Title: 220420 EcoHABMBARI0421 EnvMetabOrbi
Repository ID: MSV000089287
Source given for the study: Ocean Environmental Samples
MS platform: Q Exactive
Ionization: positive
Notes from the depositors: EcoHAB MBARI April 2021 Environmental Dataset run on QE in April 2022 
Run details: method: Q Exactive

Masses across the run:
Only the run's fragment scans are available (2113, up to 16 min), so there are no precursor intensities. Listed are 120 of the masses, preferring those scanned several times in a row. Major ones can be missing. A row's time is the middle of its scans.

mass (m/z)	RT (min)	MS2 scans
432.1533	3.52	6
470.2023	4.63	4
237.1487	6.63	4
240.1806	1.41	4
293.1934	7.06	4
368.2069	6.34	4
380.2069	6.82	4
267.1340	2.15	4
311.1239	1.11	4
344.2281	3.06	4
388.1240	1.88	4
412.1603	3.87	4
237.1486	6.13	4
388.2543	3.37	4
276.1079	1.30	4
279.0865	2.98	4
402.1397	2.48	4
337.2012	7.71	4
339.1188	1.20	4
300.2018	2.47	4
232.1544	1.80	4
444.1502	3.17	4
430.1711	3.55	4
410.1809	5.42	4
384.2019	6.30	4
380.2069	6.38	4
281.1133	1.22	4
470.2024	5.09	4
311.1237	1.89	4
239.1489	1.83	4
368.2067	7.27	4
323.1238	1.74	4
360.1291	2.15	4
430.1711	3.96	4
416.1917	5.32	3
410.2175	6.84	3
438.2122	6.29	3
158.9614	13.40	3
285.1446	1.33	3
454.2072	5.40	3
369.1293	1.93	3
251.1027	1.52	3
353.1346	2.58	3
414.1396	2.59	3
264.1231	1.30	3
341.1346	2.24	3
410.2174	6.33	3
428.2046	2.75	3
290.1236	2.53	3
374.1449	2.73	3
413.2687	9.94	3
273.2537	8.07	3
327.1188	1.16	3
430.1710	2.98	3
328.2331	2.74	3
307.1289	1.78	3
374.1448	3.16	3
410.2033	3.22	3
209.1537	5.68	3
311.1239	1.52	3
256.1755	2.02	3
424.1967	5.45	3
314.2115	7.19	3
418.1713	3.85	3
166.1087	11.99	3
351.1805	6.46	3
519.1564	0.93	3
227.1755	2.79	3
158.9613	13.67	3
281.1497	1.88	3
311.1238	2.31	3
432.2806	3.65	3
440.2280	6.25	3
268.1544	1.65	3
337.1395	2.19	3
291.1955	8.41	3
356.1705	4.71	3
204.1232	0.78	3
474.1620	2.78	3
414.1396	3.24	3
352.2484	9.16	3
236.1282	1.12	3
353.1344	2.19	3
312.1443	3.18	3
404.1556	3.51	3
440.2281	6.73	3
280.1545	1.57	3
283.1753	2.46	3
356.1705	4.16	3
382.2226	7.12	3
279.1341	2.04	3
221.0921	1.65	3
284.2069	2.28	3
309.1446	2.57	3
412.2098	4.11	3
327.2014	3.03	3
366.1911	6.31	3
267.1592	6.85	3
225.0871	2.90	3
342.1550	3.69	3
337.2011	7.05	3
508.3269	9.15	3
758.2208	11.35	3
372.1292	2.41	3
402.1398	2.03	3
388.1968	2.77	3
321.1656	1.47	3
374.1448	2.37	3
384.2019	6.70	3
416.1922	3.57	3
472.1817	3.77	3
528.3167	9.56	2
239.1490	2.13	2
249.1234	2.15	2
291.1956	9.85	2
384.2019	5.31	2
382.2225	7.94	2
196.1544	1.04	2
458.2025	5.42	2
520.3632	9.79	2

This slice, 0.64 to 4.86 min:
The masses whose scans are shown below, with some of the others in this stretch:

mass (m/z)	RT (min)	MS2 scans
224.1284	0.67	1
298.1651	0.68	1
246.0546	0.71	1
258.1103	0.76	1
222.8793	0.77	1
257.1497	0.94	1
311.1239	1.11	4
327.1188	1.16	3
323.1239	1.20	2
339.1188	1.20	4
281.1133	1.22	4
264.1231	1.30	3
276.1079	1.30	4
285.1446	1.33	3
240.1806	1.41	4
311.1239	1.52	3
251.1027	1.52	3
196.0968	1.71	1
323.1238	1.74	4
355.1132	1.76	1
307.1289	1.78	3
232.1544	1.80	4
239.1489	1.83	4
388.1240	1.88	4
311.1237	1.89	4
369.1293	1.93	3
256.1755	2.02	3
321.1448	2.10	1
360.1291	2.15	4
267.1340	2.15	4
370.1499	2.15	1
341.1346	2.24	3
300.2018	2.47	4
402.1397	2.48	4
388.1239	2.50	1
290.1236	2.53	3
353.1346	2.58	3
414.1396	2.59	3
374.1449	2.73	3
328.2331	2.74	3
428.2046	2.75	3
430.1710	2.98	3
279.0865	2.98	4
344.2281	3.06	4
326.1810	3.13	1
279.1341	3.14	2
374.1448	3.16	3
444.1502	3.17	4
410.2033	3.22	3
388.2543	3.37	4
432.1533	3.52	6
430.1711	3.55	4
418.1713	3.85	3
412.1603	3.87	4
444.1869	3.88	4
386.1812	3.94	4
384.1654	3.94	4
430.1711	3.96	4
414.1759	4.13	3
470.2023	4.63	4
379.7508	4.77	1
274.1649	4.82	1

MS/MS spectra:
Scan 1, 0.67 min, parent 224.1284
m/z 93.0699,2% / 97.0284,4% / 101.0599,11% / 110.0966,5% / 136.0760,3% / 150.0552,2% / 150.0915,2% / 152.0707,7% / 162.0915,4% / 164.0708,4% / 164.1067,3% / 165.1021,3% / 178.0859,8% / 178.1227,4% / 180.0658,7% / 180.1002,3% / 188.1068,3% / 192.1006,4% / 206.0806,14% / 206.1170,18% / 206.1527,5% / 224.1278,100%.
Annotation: Ion formula C12H18NO3+; adduct and structure open.
Annotated peaks:
93.0699 = C7H9+
97.0284 = C5H5O2+
101.0599 = C5H9O2+
110.0966 = C7H12N+
136.0760 = C8H10NO+ (loss of C4H8O2)
150.0552 = C8H8NO2+ (loss of C4H10O)
150.0915 = C9H12NO+ (loss of C3H6O2)
152.0707 = C8H10NO2+ (loss of C4H8O)
162.0915 = C10H12NO+ (loss of C2H6O2)
164.0708 = C9H10NO2+ (loss of C3H8O)
164.1067 = C10H14NO+ (loss of C2H4O2)
178.0859 = C10H12NO2+ (loss of C2H6O)
178.1227 = C11H16NO+ (loss of CH2O2)
180.0658 = C9H10NO3+ (loss of C3H8)
188.1068 = C12H14NO+ (loss of 2 H2O)
206.1170 = C12H16NO2+ (loss of H2O)
224.1278 = C12H18NO3+ (precursor)

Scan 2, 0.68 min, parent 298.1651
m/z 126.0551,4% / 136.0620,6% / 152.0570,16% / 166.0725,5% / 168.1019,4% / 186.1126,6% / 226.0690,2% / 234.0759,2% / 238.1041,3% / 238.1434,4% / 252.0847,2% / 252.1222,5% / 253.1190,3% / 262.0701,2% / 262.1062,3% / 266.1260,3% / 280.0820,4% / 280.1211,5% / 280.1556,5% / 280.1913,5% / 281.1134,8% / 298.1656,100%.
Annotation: Tentative composition C15H24NO5+. This spectrum alone may not be enough to confirm it.

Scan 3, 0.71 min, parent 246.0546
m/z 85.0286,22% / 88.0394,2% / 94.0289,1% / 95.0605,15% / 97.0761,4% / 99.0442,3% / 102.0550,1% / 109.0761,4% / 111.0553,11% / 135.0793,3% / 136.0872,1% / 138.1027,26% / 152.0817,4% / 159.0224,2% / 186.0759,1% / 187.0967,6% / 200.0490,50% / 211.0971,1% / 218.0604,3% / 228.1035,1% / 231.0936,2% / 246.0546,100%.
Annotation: Tentative composition C8H12N3O4S+.
Annotated peaks:
85.0286 = C4H5O2+
88.0394 = C3H6NO2+
95.0605 = C5H7N2+
97.0761 = C5H9N2+
99.0442 = C5H7O2+
109.0761 = C6H9N2+
111.0553 = C5H7N2O+
138.1027 = C7H12N3+
152.0817 = C7H10N3O+ (loss of CH2O3S)
159.0224 = C5H7N2O2S+ (loss of C3H5NO2)
200.0490 = C7H10N3O2S+ (loss of CH2O2)
218.0604 = C7H12N3O3S+ (loss of CO)
246.0546 = C8H12N3O4S+ (precursor)

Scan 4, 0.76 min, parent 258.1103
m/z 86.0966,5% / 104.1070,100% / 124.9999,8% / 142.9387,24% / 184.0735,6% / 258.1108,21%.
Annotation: Ion formula C8H21NO6P+; adduct and structure open.
Annotated peaks:
86.0966 = C5H12N+
104.1070 = C5H14NO+
124.9999 = C2H6O4P+
184.0735 = C5H15NO4P+ (loss of C3H6O2)
258.1108 = C8H21NO6P+ (precursor)

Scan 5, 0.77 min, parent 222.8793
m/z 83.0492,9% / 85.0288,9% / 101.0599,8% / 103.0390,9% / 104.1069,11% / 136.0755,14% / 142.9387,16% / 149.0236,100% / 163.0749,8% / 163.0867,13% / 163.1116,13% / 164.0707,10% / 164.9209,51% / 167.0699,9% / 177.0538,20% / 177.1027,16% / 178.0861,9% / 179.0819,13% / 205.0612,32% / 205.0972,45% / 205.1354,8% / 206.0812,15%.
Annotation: No confident formula. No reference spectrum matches.

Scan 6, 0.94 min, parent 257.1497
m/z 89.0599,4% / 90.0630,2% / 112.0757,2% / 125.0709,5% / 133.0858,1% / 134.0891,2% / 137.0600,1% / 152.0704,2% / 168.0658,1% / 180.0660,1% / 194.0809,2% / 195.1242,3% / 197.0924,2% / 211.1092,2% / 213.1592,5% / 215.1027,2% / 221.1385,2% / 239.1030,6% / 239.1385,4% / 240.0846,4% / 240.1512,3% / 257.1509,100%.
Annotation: Tentative composition C12H21N2O4+. This spectrum alone may not be enough to confirm it.
Annotated peaks:
89.0599 = C4H9O2+
112.0757 = C6H10NO+
125.0709 = C6H9N2O+
133.0858 = C6H13O3+
137.0600 = C8H9O2+
152.0704 = C8H10NO2+
168.0658 = C8H10NO3+ (loss of C4H11NO)
180.0660 = C9H10NO3+
194.0809 = C10H12NO3+
197.0924 = C9H13N2O3+ (loss of C3H8O)
213.1592 = C11H21N2O2+ (loss of CO2)
215.1027 = C9H15N2O4+ (loss of C3H6)
239.1385 = C12H19N2O3+ (loss of H2O)
257.1509 = C12H21N2O4+ (precursor)

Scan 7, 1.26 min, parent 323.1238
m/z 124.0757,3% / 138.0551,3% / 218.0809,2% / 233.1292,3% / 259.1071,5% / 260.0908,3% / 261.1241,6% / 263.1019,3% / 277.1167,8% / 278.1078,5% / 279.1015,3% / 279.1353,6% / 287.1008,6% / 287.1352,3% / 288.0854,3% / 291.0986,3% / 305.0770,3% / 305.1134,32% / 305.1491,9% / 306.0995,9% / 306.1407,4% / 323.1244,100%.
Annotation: Ion formula C15H19N2O6+; adduct and structure open.

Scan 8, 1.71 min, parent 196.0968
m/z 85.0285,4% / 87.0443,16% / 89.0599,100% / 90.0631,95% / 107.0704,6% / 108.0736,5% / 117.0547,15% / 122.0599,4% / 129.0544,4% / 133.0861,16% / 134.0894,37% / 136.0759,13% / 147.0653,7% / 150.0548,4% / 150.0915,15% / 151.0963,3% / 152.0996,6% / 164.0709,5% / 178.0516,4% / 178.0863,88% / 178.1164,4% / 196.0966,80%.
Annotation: Likely formula C10H13NO3 ([M+H]+, ion C10H14NO3+).
Annotated peaks:
85.0285 = C4H5O2+
87.0443 = C4H7O2+
89.0599 = C4H9O2+
107.0704 = C4H11O3+ (loss of C6H3N)
117.0547 = C5H9O3+ (loss of C5H5N)
136.0759 = C8H10NO+ (loss of C2H4O2)
150.0548 = C8H8NO2+ (loss of C2H6O)
150.0915 = C9H12NO+ (loss of CH2O2)
164.0709 = C9H10NO2+ (loss of CH4O)
178.0863 = C10H12NO2+ (loss of H2O)
196.0966 = C10H14NO3+ (precursor)

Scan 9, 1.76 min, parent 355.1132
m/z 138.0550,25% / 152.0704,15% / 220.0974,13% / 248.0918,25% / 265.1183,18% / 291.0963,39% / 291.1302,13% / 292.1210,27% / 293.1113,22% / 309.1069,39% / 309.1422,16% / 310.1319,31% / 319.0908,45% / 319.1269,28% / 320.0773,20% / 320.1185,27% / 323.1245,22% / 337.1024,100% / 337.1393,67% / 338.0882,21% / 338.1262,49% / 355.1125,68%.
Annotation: Likely formula C15H18N2O8 ([M+H]+, ion C15H19N2O8+).

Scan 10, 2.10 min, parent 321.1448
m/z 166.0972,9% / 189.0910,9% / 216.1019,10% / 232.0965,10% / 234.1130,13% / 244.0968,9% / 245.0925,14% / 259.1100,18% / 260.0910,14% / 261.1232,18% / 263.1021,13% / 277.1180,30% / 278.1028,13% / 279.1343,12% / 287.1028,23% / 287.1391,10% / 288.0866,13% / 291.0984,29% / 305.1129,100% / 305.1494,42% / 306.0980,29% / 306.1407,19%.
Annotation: Tentative composition C16H21N2O5+. This scan alone may not settle the call.
Annotated peaks:
189.0910 = C12H13O2+
216.1019 = C13H14NO2+
232.0965 = C13H14NO3+ (loss of C3H7NO2)
234.1130 = C13H16NO3+ (loss of C3H5NO2)
244.0968 = C14H14NO3+ (loss of C2H7NO2)
245.0925 = C13H13N2O3+ (loss of C3H8O2)
260.0910 = C14H14NO4+ (loss of C2H7NO)
261.1232 = C14H17N2O3+ (loss of C2H4O2)
263.1021 = C13H15N2O4+ (loss of C3H6O)
277.1180 = C14H17N2O4+ (loss of C2H4O)
278.1028 = C14H16NO5+ (loss of C2H5N)
279.1343 = C14H19N2O4+ (loss of C2H2O)
287.1028 = C15H15N2O4+
291.0984 = C14H15N2O5+ (loss of C2H6)
305.1129 = C15H17N2O5+ (loss of CH4)

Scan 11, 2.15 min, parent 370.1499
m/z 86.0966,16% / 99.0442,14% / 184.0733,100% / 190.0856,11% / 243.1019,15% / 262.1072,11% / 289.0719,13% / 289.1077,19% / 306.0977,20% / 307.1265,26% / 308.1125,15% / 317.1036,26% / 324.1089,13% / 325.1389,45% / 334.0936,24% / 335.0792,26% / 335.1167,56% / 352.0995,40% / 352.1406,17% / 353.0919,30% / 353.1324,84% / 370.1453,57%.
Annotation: Losses from the precursor: H2O to 352.1406, C2H6O to 324.1089, C6H12O6 to 190.0856. Low-mass fragments fit 99.0442 C5H7O2+, 86.0966 C5H12N+. No confident formula. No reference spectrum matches.

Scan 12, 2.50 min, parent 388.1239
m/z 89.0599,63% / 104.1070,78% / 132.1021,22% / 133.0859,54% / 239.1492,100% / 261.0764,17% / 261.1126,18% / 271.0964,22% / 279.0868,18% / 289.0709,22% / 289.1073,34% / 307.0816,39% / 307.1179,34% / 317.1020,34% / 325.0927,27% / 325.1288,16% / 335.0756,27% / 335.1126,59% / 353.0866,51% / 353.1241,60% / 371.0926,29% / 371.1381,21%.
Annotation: Ion formula C16H22NO10+; adduct and structure open.
Annotated peaks:
89.0599 = C4H9O2+
133.0859 = C6H13O3+
261.0764 = C14H13O5+
261.1126 = C15H17O4+
279.0868 = C14H15O6+
289.0709 = C15H13O6+
307.0816 = C15H15O7+
325.0927 = C15H17O8+ (loss of CH5NO2)
335.0756 = C16H15O8+ (loss of 2 H2O + NH3)
353.0866 = C16H17O9+ (loss of H2O + NH3)

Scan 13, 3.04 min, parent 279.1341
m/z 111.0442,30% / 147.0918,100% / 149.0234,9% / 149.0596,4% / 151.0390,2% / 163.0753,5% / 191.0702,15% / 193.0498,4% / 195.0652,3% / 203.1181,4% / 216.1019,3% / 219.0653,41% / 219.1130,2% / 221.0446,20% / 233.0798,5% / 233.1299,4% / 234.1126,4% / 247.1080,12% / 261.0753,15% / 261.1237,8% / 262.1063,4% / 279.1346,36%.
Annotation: Tentatively alpha-ribazole, Cc1cc2ncn(C3OC(CO)C(O)C3O)c2cc1C (C14H18N2O4, [M+H]+).
Candidates for C14H18N2O4 [M+H]+, with the chance of each:
0.67 alpha-ribazole, Cc1cc2ncn(C3OC(CO)C(O)C3O)c2cc1C
0.33 something else
Annotated peaks:
111.0442 = C6H7O2+
147.0918 = C9H11N2+
149.0234 = C8H5O3+
149.0596 = C9H9O2+
163.0753 = C10H11O2+
191.0702 = C11H11O3+ (loss of C3H8N2O)
219.0653 = C12H11O4+ (loss of C2H8N2)
234.1126 = C13H16NO3+ (loss of CH3NO)
247.1080 = C13H15N2O3+ (loss of CH4O)
261.1237 = C14H17N2O3+ (loss of H2O)
279.1346 = C14H19N2O4+ (precursor)

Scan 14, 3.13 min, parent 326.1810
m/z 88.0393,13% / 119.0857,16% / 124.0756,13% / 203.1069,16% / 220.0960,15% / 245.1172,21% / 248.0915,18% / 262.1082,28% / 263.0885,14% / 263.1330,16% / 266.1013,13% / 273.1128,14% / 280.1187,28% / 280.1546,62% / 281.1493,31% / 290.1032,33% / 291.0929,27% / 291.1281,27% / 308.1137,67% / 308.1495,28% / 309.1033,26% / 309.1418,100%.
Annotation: Tentative composition C13H28NO8+. This spectrum alone may not be enough to confirm it.

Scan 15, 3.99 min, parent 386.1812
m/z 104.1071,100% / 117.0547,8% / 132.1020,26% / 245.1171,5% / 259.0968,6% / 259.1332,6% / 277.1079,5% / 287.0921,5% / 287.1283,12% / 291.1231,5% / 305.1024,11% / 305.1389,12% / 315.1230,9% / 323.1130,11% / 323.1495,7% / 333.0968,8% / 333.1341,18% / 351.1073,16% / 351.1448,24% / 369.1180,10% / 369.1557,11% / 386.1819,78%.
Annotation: Ion formula C18H28NO8+; adduct and structure open.
Annotated peaks:
117.0547 = C5H9O3+
245.1171 = C15H17O3+
259.0968 = C15H15O4+
259.1332 = C16H19O3+
277.1079 = C15H17O5+
287.0921 = C16H15O5+
287.1283 = C17H19O4+
291.1231 = C16H19O5+
305.1024 = C16H17O6+
305.1389 = C17H21O5+
315.1230 = C18H19O5+
323.1130 = C16H19O7+
323.1495 = C17H23O6+ (loss of CH5NO2)
333.1341 = C18H21O6+ (loss of 2 H2O + NH3)
351.1448 = C18H23O7+ (loss of H2O + NH3)
369.1557 = C18H25O8+ (loss of NH3)
386.1819 = C18H28NO8+ (precursor)

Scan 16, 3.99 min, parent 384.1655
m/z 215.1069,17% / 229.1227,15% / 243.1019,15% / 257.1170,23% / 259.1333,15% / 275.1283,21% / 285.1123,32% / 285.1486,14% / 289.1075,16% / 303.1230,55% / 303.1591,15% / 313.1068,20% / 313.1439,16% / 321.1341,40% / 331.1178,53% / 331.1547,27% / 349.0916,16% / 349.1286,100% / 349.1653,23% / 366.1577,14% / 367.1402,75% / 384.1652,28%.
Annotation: Ion formula C18H26NO8+; adduct and structure open.
Annotated peaks:
215.1069 = C14H15O2+
229.1227 = C15H17O2+
243.1019 = C15H15O3+
257.1170 = C16H17O3+
259.1333 = C16H19O3+
275.1283 = C16H19O4+
285.1123 = C17H17O4+
289.1075 = C16H17O5+
303.1230 = C17H19O5+
313.1068 = C18H17O5+
321.1341 = C17H21O6+ (loss of CH5NO2)
331.1178 = C18H19O6+ (loss of 2 H2O + NH3)
349.1286 = C18H21O7+ (loss of H2O + NH3)
367.1402 = C18H23O8+ (loss of NH3)
384.1652 = C18H26NO8+ (precursor)

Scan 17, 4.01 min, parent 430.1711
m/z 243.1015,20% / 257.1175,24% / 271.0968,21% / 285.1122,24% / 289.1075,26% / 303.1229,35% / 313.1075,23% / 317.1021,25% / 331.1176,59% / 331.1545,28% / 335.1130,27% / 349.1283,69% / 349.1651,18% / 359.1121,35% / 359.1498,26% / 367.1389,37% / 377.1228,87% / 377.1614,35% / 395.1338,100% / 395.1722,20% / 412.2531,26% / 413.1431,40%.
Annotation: Likely formula C19H24O10 ([M+NH4]+, ion C19H28NO10+).
Annotated peaks:
257.1175 = C16H17O3+
271.0968 = C16H15O4+
285.1122 = C17H17O4+
289.1075 = C16H17O5+
303.1229 = C17H19O5+
313.1075 = C18H17O5+
317.1021 = C17H17O6+
331.1176 = C18H19O6+
335.1130 = C17H19O7+
349.1283 = C18H21O7+
359.1121 = C19H19O7+
367.1389 = C18H23O8+ (loss of CH5NO2)
377.1228 = C19H21O8+ (loss of 2 H2O + NH3)
395.1338 = C19H23O9+ (loss of H2O + NH3)

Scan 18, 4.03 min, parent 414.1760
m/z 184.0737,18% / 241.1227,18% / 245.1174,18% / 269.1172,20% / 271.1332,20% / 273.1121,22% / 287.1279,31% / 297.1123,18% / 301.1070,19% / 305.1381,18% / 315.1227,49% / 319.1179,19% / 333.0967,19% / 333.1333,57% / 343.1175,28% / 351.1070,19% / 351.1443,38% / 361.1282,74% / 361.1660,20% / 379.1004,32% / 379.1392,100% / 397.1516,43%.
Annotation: Likely formula C19H24O9 ([M+NH4]+, ion C19H28NO9+).
Annotated peaks:
241.1227 = C16H17O2+
245.1174 = C15H17O3+
269.1172 = C17H17O3+
271.1332 = C17H19O3+
273.1121 = C16H17O4+
287.1279 = C17H19O4+
297.1123 = C18H17O4+
301.1070 = C17H17O5+
305.1381 = C17H21O5+
315.1227 = C18H19O5+
319.1179 = C17H19O6+
333.0967 = C17H17O7+
333.1333 = C18H21O6+
343.1175 = C19H19O6+
351.1070 = C17H19O8+
351.1443 = C18H23O7+ (loss of CH5NO2)
361.1282 = C19H21O7+ (loss of 2 H2O + NH3)
379.1392 = C19H23O8+ (loss of H2O + NH3)

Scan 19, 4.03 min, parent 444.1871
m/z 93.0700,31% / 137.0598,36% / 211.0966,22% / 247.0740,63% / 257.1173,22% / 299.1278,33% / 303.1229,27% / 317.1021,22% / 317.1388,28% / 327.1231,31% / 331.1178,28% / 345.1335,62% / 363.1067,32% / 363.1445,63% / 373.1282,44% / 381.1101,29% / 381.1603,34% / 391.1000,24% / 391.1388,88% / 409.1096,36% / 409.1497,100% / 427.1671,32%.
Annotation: Likely formula C20H26O10 ([M+NH4]+, ion C20H30NO10+).
Annotated peaks:
93.0700 = C7H9+
137.0598 = C8H9O2+
211.0966 = C11H15O4+
299.1278 = C18H19O4+
303.1229 = C17H19O5+
317.1021 = C17H17O6+
317.1388 = C18H21O5+
327.1231 = C19H19O5+
331.1178 = C18H19O6+
345.1335 = C19H21O6+
363.1445 = C19H23O7+
373.1282 = C20H21O7+
391.1388 = C20H23O8+ (loss of 2 H2O + NH3)
409.1497 = C20H25O9+ (loss of H2O + NH3)

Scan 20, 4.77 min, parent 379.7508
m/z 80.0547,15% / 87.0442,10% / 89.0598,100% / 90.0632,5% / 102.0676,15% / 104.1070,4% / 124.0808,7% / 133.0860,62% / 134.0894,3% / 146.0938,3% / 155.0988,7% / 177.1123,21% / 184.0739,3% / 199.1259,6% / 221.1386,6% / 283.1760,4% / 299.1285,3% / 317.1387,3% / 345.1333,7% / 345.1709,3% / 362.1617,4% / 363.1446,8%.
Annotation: Low-mass fragments fit 133.0860 C6H13O3+, 89.0598 C4H9O2+, 87.0442 C4H7O2+. Commonly read as 133.0860 (polyethylene glycol unit), 89.0598 (polyethylene glycol unit), though other structures fit. No confident formula. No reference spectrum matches.

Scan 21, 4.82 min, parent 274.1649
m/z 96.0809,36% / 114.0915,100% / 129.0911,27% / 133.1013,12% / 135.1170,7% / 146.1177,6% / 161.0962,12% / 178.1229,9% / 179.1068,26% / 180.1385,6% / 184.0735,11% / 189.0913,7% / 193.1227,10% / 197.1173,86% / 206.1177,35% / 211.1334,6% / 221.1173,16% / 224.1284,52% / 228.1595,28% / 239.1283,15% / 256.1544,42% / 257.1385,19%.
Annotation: Tentatively 6-[(6-methoxy-6-oxohexyl)amino]-6-oxohexanoic acid, COC(=O)CCCCCNC(=O)CCCCC(=O)O (C13H23NO5, [M+H]+). Class: Fatty Acyls.
Candidates for C13H23NO5 [M+H]+, with the chance of each:
0.62 6-[(6-methoxy-6-oxohexyl)amino]-6-oxohexanoic acid, COC(=O)CCCCCNC(=O)CCCCC(=O)O
0.38 something else
Annotated peaks:
96.0809 = C6H10N+
114.0915 = C6H12NO+
129.0911 = C7H13O2+
133.1013 = C10H13+
135.1170 = C10H15+
146.1177 = C7H16NO2+
161.0962 = C11H13O+
178.1229 = C11H16NO+
179.1068 = C11H15O2+
180.1385 = C11H18NO+ (loss of C2H6O4)
189.0913 = C12H13O2+
193.1227 = C12H17O2+
197.1173 = C11H17O3+ (loss of C2H7NO2)
206.1177 = C12H16NO2+
211.1334 = C12H19O3+ (loss of CH5NO2)
221.1173 = C13H17O3+ (loss of 2 H2O + NH3)
224.1284 = C12H18NO3+
228.1595 = C12H22NO3+ (loss of CH2O2)
239.1283 = C13H19O4+ (loss of H2O + NH3)
256.1544 = C13H22NO4+ (loss of H2O)
257.1385 = C13H21O5+ (loss of NH3)

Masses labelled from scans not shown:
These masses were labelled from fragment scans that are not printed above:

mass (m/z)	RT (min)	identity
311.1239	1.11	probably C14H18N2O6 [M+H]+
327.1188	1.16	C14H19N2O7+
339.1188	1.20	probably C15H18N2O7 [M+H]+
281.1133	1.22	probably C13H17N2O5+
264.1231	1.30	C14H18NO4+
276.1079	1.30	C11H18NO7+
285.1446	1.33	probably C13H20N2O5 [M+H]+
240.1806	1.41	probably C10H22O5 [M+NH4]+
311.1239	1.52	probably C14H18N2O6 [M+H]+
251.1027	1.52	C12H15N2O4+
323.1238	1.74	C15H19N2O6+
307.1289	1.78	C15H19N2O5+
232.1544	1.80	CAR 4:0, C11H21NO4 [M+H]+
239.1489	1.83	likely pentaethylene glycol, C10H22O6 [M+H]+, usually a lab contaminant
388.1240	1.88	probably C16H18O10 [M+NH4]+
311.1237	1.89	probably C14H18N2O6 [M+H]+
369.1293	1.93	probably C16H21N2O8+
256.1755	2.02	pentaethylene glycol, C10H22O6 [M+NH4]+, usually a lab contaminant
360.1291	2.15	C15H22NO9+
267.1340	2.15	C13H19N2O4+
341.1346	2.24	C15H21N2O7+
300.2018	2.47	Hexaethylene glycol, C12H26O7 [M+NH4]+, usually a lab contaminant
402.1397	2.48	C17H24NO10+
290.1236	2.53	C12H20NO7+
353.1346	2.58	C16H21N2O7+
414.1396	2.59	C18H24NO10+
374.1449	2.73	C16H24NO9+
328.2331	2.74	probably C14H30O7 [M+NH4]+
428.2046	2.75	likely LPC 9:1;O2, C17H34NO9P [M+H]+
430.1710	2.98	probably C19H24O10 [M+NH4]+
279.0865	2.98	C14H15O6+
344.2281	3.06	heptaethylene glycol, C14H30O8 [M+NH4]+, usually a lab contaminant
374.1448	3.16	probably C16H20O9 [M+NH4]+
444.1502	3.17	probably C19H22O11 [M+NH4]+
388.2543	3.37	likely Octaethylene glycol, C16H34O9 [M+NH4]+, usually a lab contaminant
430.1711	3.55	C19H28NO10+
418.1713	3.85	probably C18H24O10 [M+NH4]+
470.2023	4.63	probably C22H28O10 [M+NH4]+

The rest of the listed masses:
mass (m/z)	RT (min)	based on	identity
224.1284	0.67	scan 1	C12H18NO3+
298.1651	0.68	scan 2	tentatively C15H24NO5+
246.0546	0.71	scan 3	tentatively C8H12N3O4S+
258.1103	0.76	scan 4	C8H21NO6P+
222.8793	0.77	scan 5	not assigned
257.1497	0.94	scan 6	tentatively C12H21N2O4+
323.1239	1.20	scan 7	probably C15H19N2O6+
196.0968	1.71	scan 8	probably C10H13NO3 [M+H]+
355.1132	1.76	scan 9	probably C15H18N2O8 [M+H]+
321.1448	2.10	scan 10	tentatively C16H21N2O5+
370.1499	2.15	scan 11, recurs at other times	not assigned (perhaps background, or a peak's tail)
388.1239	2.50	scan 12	C16H22NO10+
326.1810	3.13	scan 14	tentatively C13H28NO8+
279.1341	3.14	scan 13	tentatively alpha-ribazole, C14H18N2O4 [M+H]+
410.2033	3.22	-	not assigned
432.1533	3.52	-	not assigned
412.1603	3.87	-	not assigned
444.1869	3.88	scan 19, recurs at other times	probably C20H26O10 [M+NH4]+ (perhaps background, or a peak's tail)
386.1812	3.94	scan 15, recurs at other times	C18H28NO8+ (perhaps background, or a peak's tail)
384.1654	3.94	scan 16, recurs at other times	C18H26NO8+ (perhaps background, or a peak's tail)
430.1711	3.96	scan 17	probably C19H24O10 [M+NH4]+
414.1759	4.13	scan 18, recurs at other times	probably C19H24O9 [M+NH4]+ (perhaps background, or a peak's tail)
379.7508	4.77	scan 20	not assigned
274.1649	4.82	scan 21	tentatively 6-[(6-methoxy-6-oxohexyl)amino]-6-oxohexanoic acid, C13H23NO5 [M+H]+, usually a lab contaminant